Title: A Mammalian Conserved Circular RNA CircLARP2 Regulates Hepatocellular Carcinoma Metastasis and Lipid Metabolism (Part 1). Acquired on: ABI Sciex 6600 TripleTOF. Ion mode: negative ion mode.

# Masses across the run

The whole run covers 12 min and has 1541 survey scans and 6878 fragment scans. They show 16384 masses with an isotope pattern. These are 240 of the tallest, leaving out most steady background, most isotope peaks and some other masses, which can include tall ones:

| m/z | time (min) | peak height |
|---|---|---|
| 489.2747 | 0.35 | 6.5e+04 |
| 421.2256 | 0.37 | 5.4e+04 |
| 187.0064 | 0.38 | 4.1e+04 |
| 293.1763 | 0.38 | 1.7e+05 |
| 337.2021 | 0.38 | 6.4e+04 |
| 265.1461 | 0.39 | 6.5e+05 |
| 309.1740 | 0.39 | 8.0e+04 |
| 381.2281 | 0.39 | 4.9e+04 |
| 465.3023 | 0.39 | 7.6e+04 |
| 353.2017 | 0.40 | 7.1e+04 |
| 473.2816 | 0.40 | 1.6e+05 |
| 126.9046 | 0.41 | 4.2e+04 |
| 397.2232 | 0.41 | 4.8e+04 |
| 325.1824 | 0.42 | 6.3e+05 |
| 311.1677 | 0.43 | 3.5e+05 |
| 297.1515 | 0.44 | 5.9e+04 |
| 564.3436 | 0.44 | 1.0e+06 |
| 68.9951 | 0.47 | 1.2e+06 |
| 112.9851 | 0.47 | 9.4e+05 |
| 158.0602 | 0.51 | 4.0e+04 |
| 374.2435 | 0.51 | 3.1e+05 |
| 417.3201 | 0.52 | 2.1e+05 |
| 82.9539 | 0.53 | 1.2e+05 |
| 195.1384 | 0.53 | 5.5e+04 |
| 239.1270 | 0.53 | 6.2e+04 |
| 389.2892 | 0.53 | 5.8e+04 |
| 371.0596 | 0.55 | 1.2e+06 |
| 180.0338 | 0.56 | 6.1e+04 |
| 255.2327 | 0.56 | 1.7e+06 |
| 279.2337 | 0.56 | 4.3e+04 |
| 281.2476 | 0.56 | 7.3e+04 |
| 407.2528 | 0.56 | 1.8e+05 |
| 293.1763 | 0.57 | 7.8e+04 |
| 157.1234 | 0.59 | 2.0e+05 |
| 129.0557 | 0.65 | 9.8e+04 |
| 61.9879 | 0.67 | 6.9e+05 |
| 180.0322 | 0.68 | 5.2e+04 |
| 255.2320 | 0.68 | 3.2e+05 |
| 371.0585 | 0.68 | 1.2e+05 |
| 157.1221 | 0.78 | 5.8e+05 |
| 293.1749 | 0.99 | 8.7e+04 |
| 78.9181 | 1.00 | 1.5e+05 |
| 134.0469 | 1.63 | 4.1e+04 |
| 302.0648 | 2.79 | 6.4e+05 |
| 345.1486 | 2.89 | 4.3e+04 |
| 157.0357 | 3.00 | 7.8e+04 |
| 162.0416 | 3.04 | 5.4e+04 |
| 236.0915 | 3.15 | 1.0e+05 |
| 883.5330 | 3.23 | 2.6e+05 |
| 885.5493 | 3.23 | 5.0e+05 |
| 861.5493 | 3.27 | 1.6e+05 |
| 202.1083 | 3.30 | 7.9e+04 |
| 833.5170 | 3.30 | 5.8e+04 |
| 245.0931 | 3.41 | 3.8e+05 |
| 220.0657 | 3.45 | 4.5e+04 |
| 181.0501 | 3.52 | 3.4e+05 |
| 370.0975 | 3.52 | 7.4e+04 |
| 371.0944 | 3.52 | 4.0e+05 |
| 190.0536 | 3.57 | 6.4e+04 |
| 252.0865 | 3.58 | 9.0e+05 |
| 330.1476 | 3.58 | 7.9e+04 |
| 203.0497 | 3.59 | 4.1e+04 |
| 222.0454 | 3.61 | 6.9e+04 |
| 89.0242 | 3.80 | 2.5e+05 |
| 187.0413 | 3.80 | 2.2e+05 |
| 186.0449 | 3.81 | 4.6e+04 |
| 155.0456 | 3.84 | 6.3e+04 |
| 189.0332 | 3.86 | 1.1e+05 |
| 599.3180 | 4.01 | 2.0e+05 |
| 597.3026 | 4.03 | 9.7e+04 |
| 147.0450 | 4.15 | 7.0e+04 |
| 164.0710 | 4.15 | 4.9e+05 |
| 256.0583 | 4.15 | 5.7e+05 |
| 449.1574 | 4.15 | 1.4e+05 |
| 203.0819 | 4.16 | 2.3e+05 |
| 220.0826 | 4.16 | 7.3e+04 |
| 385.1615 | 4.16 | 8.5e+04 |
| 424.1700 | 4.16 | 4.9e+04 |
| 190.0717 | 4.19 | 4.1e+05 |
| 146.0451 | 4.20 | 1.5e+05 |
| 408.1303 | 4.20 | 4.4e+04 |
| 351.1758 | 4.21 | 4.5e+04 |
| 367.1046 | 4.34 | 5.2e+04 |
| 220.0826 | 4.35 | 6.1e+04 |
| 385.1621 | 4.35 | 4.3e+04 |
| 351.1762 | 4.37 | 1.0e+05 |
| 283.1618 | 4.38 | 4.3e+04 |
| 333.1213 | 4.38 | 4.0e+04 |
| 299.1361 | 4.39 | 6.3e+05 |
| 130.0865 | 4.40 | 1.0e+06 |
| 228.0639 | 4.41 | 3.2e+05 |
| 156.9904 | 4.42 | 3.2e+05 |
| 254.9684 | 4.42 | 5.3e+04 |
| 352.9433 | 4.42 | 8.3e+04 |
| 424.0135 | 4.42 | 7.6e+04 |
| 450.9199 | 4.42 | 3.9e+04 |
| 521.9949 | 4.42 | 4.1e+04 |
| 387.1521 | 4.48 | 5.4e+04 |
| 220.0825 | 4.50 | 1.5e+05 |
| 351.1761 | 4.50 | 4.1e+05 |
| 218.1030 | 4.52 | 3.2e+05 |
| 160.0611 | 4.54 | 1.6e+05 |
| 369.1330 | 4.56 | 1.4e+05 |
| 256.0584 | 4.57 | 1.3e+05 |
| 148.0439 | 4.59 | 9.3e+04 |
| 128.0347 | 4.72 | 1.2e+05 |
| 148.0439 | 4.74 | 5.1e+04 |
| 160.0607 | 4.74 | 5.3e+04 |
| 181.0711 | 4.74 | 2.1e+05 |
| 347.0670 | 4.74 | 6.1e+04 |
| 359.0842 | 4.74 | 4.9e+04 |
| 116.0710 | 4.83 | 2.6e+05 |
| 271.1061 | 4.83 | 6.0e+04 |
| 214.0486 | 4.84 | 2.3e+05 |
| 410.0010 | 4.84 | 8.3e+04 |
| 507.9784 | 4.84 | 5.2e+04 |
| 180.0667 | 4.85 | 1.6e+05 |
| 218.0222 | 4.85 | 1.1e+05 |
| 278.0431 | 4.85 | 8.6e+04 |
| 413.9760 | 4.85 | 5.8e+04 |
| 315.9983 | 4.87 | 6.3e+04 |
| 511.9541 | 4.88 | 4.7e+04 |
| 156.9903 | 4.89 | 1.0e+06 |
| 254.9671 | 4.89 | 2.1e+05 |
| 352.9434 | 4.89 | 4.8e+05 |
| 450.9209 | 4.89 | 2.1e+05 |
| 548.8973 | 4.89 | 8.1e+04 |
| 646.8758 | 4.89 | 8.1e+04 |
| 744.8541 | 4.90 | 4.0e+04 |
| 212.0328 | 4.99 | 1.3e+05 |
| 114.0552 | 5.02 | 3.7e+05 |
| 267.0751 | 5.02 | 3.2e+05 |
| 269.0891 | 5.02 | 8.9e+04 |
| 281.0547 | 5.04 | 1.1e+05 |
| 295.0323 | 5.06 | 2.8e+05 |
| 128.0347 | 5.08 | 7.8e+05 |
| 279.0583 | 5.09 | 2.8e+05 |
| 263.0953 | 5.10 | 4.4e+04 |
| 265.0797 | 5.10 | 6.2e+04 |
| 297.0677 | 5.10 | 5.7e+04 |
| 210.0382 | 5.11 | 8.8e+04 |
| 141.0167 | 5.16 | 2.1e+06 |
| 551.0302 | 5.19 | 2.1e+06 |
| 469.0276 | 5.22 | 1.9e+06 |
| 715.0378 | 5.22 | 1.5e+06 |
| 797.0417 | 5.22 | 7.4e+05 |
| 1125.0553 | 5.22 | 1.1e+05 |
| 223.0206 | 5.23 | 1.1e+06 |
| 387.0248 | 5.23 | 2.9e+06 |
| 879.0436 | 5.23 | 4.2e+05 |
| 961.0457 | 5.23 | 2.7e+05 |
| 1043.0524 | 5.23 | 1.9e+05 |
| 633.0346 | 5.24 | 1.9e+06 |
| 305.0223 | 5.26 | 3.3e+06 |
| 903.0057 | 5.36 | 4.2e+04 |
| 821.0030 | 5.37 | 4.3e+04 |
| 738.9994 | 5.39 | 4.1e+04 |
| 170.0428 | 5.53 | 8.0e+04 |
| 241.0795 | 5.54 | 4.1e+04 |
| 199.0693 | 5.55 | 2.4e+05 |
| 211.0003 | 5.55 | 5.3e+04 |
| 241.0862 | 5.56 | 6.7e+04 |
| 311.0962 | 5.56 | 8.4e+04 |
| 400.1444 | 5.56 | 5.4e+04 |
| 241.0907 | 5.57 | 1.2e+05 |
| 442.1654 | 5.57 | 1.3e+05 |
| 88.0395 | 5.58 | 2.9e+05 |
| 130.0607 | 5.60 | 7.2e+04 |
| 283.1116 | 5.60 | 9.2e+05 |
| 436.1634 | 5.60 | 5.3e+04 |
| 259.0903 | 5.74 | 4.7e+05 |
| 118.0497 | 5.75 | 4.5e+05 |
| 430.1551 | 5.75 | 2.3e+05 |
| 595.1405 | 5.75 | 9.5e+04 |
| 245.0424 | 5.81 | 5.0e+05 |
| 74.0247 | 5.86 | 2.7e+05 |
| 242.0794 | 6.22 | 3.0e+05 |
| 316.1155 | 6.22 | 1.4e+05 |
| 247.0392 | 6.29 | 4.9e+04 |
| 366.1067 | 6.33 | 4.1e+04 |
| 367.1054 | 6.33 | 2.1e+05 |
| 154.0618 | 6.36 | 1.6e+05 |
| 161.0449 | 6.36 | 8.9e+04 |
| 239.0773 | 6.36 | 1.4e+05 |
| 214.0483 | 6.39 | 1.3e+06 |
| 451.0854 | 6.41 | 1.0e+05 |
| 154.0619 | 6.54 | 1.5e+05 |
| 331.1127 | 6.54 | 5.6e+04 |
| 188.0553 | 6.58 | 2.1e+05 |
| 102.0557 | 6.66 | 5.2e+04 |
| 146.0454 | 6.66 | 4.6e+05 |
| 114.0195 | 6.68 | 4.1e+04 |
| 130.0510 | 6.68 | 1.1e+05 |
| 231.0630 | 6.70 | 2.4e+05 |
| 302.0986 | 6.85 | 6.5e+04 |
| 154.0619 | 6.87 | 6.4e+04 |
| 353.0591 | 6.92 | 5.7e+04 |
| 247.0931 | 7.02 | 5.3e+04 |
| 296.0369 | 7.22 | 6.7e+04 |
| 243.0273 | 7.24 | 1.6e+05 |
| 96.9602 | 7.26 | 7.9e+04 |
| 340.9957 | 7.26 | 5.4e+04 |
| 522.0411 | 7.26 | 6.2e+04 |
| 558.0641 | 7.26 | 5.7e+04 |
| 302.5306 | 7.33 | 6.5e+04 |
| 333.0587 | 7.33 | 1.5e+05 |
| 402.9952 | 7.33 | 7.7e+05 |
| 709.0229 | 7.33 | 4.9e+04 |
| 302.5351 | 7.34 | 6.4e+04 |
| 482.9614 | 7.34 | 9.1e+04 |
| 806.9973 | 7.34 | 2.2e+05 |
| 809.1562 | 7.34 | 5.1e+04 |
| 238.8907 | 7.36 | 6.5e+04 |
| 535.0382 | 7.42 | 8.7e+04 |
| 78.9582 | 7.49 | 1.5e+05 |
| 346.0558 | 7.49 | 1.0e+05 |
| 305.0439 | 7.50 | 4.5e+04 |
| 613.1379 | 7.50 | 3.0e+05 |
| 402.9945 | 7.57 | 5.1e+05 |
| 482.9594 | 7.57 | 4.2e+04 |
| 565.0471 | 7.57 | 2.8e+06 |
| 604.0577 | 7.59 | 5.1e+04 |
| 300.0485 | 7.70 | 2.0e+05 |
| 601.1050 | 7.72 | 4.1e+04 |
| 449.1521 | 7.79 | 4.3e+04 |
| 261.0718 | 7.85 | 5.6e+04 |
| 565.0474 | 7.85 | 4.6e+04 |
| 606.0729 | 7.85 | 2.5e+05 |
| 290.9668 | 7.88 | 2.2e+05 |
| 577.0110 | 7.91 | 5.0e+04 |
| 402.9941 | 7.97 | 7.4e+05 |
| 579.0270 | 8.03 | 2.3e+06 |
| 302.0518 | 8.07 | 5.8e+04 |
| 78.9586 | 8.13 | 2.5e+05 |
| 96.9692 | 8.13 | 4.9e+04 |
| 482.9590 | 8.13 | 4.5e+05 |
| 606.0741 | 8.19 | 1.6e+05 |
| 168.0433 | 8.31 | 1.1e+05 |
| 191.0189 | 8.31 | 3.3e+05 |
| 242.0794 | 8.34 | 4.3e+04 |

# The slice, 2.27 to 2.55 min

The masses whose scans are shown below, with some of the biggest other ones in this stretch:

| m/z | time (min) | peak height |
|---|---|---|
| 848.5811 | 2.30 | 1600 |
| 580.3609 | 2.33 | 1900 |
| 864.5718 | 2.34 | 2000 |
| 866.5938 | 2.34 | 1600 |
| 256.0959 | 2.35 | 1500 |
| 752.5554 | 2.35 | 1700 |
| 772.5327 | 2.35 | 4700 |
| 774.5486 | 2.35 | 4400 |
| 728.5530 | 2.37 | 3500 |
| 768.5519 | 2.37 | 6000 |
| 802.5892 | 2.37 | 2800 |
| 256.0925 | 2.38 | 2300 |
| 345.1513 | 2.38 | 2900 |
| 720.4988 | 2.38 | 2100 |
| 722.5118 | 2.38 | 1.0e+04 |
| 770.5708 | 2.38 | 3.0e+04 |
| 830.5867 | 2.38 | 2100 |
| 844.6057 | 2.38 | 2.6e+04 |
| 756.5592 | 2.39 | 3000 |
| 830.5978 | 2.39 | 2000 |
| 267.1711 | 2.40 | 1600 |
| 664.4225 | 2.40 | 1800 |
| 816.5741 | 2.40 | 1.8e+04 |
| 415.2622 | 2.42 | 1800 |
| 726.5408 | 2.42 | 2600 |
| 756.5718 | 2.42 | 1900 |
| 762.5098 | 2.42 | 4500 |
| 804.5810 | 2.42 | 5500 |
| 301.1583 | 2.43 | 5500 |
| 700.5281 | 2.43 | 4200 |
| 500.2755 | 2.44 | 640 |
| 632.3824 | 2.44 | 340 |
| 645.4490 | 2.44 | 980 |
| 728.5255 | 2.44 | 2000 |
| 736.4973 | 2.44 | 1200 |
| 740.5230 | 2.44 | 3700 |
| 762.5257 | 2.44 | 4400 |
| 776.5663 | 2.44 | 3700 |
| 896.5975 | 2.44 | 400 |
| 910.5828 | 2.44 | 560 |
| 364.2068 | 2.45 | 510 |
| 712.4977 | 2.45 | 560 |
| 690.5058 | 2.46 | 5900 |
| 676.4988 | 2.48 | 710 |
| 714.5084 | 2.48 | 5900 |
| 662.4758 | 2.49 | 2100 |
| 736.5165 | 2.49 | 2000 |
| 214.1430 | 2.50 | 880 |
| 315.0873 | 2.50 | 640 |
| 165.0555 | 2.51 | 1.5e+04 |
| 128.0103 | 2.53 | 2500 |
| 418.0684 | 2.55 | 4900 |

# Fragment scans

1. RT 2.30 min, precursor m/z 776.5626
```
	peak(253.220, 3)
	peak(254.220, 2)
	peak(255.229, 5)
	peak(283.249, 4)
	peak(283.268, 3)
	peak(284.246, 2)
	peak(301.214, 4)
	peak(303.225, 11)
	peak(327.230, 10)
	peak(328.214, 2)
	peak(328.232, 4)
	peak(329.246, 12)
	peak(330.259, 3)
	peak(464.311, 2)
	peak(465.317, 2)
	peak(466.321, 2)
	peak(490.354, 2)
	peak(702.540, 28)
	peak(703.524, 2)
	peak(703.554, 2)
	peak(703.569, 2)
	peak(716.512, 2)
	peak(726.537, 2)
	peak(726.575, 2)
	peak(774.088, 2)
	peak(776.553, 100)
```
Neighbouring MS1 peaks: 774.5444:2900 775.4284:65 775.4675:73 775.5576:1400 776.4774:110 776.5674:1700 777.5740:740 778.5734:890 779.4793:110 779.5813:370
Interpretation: Best ion formula, uncertain: C45H79NO7P-. This scan alone may not settle the call. Confidence 0.78.
Annotated peaks:
- 301.214 C20H29O2-
- 329.246 C22H33O2-
- 464.311 C23H47NO6P-
- 465.317 C27H46O4P-
- 776.553 precursor

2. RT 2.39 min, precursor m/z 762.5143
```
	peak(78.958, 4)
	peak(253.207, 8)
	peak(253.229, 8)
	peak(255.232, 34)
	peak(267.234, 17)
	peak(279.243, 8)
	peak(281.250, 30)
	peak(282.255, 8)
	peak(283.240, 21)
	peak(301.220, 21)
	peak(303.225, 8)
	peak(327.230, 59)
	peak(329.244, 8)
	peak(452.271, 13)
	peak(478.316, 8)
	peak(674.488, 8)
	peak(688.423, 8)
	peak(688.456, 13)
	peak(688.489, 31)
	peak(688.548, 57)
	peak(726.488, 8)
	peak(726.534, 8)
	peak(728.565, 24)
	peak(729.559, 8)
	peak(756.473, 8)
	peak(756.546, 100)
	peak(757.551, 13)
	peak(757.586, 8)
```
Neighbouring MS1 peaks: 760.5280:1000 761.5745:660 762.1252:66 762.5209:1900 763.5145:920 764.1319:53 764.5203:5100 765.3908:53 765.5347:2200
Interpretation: Best ion formula, uncertain: C43H73NO8P-. This scan alone may not settle the call.

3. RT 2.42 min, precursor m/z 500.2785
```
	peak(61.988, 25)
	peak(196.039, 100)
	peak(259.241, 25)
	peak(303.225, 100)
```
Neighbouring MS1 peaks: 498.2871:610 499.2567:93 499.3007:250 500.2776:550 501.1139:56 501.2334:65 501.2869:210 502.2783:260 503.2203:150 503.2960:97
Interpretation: Composition C23H44NNaO7P-; not identified further. Confidence 0.93. Likely class: Glycerophospholipids. Another ion of the same compound would help confirm this.

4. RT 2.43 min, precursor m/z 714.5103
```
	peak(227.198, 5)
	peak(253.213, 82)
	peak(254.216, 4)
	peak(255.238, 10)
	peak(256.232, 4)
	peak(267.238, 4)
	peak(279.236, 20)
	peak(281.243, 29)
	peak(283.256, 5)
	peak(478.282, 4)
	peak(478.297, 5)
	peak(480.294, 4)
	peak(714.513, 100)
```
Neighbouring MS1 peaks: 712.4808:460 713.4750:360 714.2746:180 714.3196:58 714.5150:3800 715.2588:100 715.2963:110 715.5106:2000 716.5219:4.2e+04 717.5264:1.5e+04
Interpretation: Composition C39H73NO8P-; not identified further.

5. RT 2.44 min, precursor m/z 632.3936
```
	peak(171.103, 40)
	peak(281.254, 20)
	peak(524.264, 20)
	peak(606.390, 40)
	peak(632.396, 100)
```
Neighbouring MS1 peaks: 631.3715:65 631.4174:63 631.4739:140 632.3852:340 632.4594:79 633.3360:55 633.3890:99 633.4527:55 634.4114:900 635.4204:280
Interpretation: Best ion formula, uncertain: C32H59NO9P-.
Annotated peaks:
- 171.103 C9H15O3-
- 632.396 precursor

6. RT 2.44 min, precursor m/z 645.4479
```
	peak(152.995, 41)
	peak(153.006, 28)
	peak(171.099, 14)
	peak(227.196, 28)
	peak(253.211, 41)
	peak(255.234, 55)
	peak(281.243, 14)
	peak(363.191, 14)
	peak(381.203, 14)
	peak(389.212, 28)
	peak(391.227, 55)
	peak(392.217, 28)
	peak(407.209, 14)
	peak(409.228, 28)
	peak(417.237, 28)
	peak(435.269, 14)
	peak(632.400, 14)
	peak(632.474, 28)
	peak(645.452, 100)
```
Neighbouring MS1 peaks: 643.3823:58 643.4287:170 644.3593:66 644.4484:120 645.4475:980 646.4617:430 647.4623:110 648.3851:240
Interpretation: C35H66O8P-; most likely C35H67O8P as [M-H]-. No structure assigned. Confidence 1.00.
Annotated peaks:
- 152.995 C3H6O5P-
- 255.234 C16H31O2-
- 363.191 C17H32O6P-
- 381.203 C17H34O7P-
- 389.212 C19H34O6P-
- 391.227 C19H36O6P-
- 417.237 C21H38O6P-
- 645.452 precursor

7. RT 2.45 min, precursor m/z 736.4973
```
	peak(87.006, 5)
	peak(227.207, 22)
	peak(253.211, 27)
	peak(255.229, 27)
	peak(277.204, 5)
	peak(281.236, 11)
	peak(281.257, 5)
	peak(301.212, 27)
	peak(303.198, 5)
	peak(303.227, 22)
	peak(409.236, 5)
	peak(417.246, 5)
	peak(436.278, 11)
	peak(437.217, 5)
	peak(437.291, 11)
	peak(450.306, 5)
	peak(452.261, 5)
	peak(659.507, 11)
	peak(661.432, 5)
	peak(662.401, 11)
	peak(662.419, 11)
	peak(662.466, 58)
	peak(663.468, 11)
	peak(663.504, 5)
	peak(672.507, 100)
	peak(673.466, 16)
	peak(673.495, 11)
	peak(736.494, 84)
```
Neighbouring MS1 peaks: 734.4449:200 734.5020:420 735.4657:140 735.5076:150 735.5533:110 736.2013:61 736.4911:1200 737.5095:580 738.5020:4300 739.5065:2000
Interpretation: Composition C41H71NO8P-; not identified further. This scan alone may not settle the call.

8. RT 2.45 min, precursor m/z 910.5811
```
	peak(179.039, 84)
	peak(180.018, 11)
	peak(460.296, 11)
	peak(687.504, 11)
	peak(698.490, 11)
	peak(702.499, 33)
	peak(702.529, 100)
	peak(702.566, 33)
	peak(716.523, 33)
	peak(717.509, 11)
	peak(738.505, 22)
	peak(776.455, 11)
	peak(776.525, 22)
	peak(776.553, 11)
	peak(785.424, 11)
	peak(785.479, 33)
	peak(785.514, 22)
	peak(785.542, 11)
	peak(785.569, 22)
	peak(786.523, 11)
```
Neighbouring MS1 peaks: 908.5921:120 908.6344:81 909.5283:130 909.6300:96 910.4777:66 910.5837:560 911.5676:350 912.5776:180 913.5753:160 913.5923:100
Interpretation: Best ion formula, uncertain: C49H85NO12P-. This scan alone may not settle the call. Confidence 0.78.
Annotated peaks:
- 702.566 C43H76NO6-
- 738.505 C41H73NO8P-
- 785.569 C44H82O9P-

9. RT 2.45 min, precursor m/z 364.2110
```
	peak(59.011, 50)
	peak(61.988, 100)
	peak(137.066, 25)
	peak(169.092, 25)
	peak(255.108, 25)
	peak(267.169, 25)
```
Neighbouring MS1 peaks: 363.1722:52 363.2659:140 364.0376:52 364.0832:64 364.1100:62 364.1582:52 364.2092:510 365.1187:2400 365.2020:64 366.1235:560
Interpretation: Best ion formula, uncertain: C20H30NO5-. Some main peaks are unassigned, so the spectrum may be mixed.

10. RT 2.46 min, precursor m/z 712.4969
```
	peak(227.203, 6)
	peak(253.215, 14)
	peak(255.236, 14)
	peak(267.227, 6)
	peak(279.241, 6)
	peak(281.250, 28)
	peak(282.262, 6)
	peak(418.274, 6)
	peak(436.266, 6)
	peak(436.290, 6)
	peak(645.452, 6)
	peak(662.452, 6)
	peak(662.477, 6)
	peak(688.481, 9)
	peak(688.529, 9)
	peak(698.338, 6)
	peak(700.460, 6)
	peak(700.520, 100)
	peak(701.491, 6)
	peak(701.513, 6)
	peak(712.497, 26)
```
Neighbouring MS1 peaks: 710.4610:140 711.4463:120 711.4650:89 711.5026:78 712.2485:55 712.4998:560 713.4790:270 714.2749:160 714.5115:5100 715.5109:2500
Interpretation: Best ion formula, uncertain: C37H72NNaO8P-. Another ion of the same compound would help confirm this. Some main peaks are unassigned, so the spectrum may be mixed.

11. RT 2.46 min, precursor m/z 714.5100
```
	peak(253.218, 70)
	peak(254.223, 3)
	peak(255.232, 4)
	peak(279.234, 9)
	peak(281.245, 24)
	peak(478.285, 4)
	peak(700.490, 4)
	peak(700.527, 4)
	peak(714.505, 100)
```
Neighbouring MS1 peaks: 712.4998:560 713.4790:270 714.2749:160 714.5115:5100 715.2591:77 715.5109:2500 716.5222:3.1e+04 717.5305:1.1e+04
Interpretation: Composition C39H73NO8P-; not identified further. Confidence 1.00. Likely class: Glycerophospholipids.
Annotated peaks:
- 253.218 C16H29O2-
- 255.232 C16H31O2-
- 279.234 C18H31O2-
- 700.490 C38H71NO8P-
- 714.505 precursor

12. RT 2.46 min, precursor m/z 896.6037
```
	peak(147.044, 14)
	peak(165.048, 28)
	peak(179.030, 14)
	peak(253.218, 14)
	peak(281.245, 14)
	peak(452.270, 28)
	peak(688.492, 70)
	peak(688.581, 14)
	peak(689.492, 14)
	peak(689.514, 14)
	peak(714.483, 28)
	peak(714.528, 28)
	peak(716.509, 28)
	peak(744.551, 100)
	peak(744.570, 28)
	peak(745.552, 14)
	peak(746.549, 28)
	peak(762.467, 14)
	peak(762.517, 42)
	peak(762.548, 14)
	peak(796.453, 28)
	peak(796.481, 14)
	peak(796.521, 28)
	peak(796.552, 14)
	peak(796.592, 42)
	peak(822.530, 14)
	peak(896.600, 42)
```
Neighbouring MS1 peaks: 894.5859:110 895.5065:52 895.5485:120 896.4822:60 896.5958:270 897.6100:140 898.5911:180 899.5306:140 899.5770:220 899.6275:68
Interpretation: Best ion formula, uncertain: C49H87NO11P-. Another ion of the same compound would help confirm this. Confidence 0.74.
Annotated peaks:
- 147.044 C9H7O2-
- 253.218 C16H29O2-
- 688.492 C37H71NO8P-
- 688.581 C43H79NO3P-
- 796.481 C42H71NO11P-
- 822.530 C45H77NO10P-
- 896.600 precursor

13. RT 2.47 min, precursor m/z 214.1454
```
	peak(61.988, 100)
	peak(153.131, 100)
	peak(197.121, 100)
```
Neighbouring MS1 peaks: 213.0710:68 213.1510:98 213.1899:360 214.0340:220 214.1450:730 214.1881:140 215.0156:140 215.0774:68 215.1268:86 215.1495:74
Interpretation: Best ion formula, uncertain: C11H20NO3-. This scan alone may not settle the call.

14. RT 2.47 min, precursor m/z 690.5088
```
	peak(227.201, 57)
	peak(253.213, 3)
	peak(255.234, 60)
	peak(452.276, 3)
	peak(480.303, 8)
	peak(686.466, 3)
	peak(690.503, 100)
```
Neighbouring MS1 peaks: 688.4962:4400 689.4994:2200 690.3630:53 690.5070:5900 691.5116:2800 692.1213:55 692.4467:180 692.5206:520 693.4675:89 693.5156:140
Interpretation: C37H73NO8P-; most likely C37H74NO8P as [M-H]-. No structure assigned. Confidence 0.83. Likely class: Glycerophospholipids.
Annotated peaks:
- 227.201 C14H27O2-
- 255.234 C16H31O2-
- 452.276 C21H43NO7P-
- 690.503 precursor

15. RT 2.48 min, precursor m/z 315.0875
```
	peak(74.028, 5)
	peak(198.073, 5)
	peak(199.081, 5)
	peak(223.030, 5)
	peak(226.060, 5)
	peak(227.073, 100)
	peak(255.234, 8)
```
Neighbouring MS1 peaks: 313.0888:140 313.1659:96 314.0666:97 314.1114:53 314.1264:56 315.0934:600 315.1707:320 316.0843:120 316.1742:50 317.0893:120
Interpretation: Best ion formula, uncertain: C17H15O6-. This scan alone may not settle the call. Confidence 0.72.
Annotated peaks:
- 227.073 C14H11O3-

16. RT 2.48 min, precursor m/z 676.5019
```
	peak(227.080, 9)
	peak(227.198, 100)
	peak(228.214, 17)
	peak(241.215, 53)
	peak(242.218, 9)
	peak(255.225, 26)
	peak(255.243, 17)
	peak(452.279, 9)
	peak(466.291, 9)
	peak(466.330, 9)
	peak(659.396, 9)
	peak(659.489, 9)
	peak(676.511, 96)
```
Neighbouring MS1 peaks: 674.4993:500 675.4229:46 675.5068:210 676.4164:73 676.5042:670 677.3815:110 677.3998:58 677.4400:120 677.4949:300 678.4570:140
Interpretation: Best ion formula, uncertain: C40H71NO5P-. Another ion of the same compound would help confirm this.

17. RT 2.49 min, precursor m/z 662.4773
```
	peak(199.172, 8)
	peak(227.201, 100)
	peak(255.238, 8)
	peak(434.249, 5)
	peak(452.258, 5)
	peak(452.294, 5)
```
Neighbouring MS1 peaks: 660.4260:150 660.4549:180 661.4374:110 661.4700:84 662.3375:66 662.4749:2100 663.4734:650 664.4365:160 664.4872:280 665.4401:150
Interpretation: C35H69NO8P-; most likely C35H70NO8P as [M-H]-. No structure assigned. Confidence 0.95. Likely class: Glycerophospholipids.
Annotated peaks:
- 199.172 C12H23O2-
- 227.201 C14H27O2-

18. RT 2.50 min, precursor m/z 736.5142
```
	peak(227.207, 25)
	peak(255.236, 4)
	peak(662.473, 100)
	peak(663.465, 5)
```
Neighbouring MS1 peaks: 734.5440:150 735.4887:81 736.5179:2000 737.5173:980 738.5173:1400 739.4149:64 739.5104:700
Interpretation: Comes out with scan 14, and together they fit one molecule, C37H74NO8P, as [M-H]- there and [M+HCOO]- here. That would make the ion C38H75NO10P-.
Annotated peaks:
- 662.473 C35H69NO8P-
- 663.465 C35H68O9P-

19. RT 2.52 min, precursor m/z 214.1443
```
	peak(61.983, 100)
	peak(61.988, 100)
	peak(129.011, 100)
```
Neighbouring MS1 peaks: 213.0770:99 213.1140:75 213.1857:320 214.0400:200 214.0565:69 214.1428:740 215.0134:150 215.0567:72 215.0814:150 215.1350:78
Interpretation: Best ion formula, uncertain: C11H20NO3-. This scan alone may not settle the call. Some main peaks are unassigned, so the spectrum may be mixed.

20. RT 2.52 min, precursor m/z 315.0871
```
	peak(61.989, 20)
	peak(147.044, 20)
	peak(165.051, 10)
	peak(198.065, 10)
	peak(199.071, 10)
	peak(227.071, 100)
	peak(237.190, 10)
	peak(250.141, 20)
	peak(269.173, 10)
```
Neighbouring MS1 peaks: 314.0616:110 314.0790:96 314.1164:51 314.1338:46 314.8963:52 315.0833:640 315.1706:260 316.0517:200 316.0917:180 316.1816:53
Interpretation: Best ion formula, uncertain: C17H15O6-. Confidence 0.74.
Annotated peaks:
- 147.044 C9H7O2-
- 227.071 C14H11O3-

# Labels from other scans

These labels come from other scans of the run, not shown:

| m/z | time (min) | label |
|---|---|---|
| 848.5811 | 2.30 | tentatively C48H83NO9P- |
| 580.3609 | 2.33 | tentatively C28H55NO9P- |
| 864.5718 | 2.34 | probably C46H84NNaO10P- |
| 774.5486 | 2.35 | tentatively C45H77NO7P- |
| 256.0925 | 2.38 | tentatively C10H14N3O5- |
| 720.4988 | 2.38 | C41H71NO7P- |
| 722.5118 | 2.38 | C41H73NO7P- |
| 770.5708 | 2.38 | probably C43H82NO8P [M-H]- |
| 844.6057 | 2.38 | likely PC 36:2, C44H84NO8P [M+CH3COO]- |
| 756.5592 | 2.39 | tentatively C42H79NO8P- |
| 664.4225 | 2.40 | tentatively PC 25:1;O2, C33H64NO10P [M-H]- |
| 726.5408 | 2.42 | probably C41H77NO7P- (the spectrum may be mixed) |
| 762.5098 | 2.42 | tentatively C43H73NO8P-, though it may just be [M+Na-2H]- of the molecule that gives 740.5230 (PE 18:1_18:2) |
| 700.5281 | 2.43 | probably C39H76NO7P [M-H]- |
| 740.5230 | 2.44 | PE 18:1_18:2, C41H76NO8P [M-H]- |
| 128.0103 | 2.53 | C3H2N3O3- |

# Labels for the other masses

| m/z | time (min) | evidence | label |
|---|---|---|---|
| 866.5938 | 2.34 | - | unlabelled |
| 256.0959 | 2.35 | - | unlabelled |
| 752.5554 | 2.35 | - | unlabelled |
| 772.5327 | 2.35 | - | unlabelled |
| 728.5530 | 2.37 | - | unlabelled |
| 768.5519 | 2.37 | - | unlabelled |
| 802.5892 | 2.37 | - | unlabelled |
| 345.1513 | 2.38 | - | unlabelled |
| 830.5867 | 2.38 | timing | probably [M+HCOO]- of the molecule that gives 844.6057 (likely PC 36:2) |
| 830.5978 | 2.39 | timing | probably [M+CH3COO]- of the molecule that gives 770.5708 (C43H82NO8P) |
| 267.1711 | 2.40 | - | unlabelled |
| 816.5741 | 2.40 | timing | probably [M+HCOO]- of the molecule that gives 770.5708 (C43H82NO8P) |
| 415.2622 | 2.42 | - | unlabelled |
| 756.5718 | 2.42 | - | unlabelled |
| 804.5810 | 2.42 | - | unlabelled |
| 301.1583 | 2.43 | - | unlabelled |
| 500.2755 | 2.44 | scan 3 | probably C23H44NNaO7P- |
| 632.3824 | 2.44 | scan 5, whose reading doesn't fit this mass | unlabelled |
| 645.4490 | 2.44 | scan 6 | probably C35H67O8P [M-H]- |
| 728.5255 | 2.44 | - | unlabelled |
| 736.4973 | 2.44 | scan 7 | probably C41H71NO8P- |
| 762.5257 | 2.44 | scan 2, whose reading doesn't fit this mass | unlabelled |
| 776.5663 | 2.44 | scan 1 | tentatively C45H79NO7P- |
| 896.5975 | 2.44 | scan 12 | tentatively C49H87NO11P- |
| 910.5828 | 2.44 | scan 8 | tentatively C49H85NO12P- |
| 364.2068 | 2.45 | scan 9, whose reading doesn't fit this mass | unlabelled |
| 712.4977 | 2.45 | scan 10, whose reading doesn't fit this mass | unlabelled |
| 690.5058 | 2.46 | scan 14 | probably C37H74NO8P [M-H]- |
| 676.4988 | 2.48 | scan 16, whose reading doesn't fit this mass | unlabelled |
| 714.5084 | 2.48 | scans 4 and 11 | probably C39H73NO8P- |
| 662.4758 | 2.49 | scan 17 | probably C35H70NO8P [M-H]- |
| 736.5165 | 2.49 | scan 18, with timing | probably [M+HCOO]- of the molecule that gives 690.5058 (C37H74NO8P) |
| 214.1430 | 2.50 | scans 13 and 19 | tentatively C11H20NO3- |
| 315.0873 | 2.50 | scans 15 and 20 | tentatively C17H15O6- |
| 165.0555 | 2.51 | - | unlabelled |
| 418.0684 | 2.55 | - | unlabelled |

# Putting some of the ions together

- At 2.38 min, 2 masses probably come from one molecule, likely PC 36:2 (C44H84NO8P): 844.6057 [M+CH3COO]- and 830.5867 [M+HCOO]-.
- At 2.38 min, 3 masses probably come from one molecule, C43H82NO8P: 770.5708 [M-H]-, 816.5741 [M+HCOO]- and 830.5978 [M+CH3COO]-.
- At 2.46 min, 2 masses probably come from one molecule, C37H74NO8P: 690.5058 [M-H]- and 736.5165 [M+HCOO]-.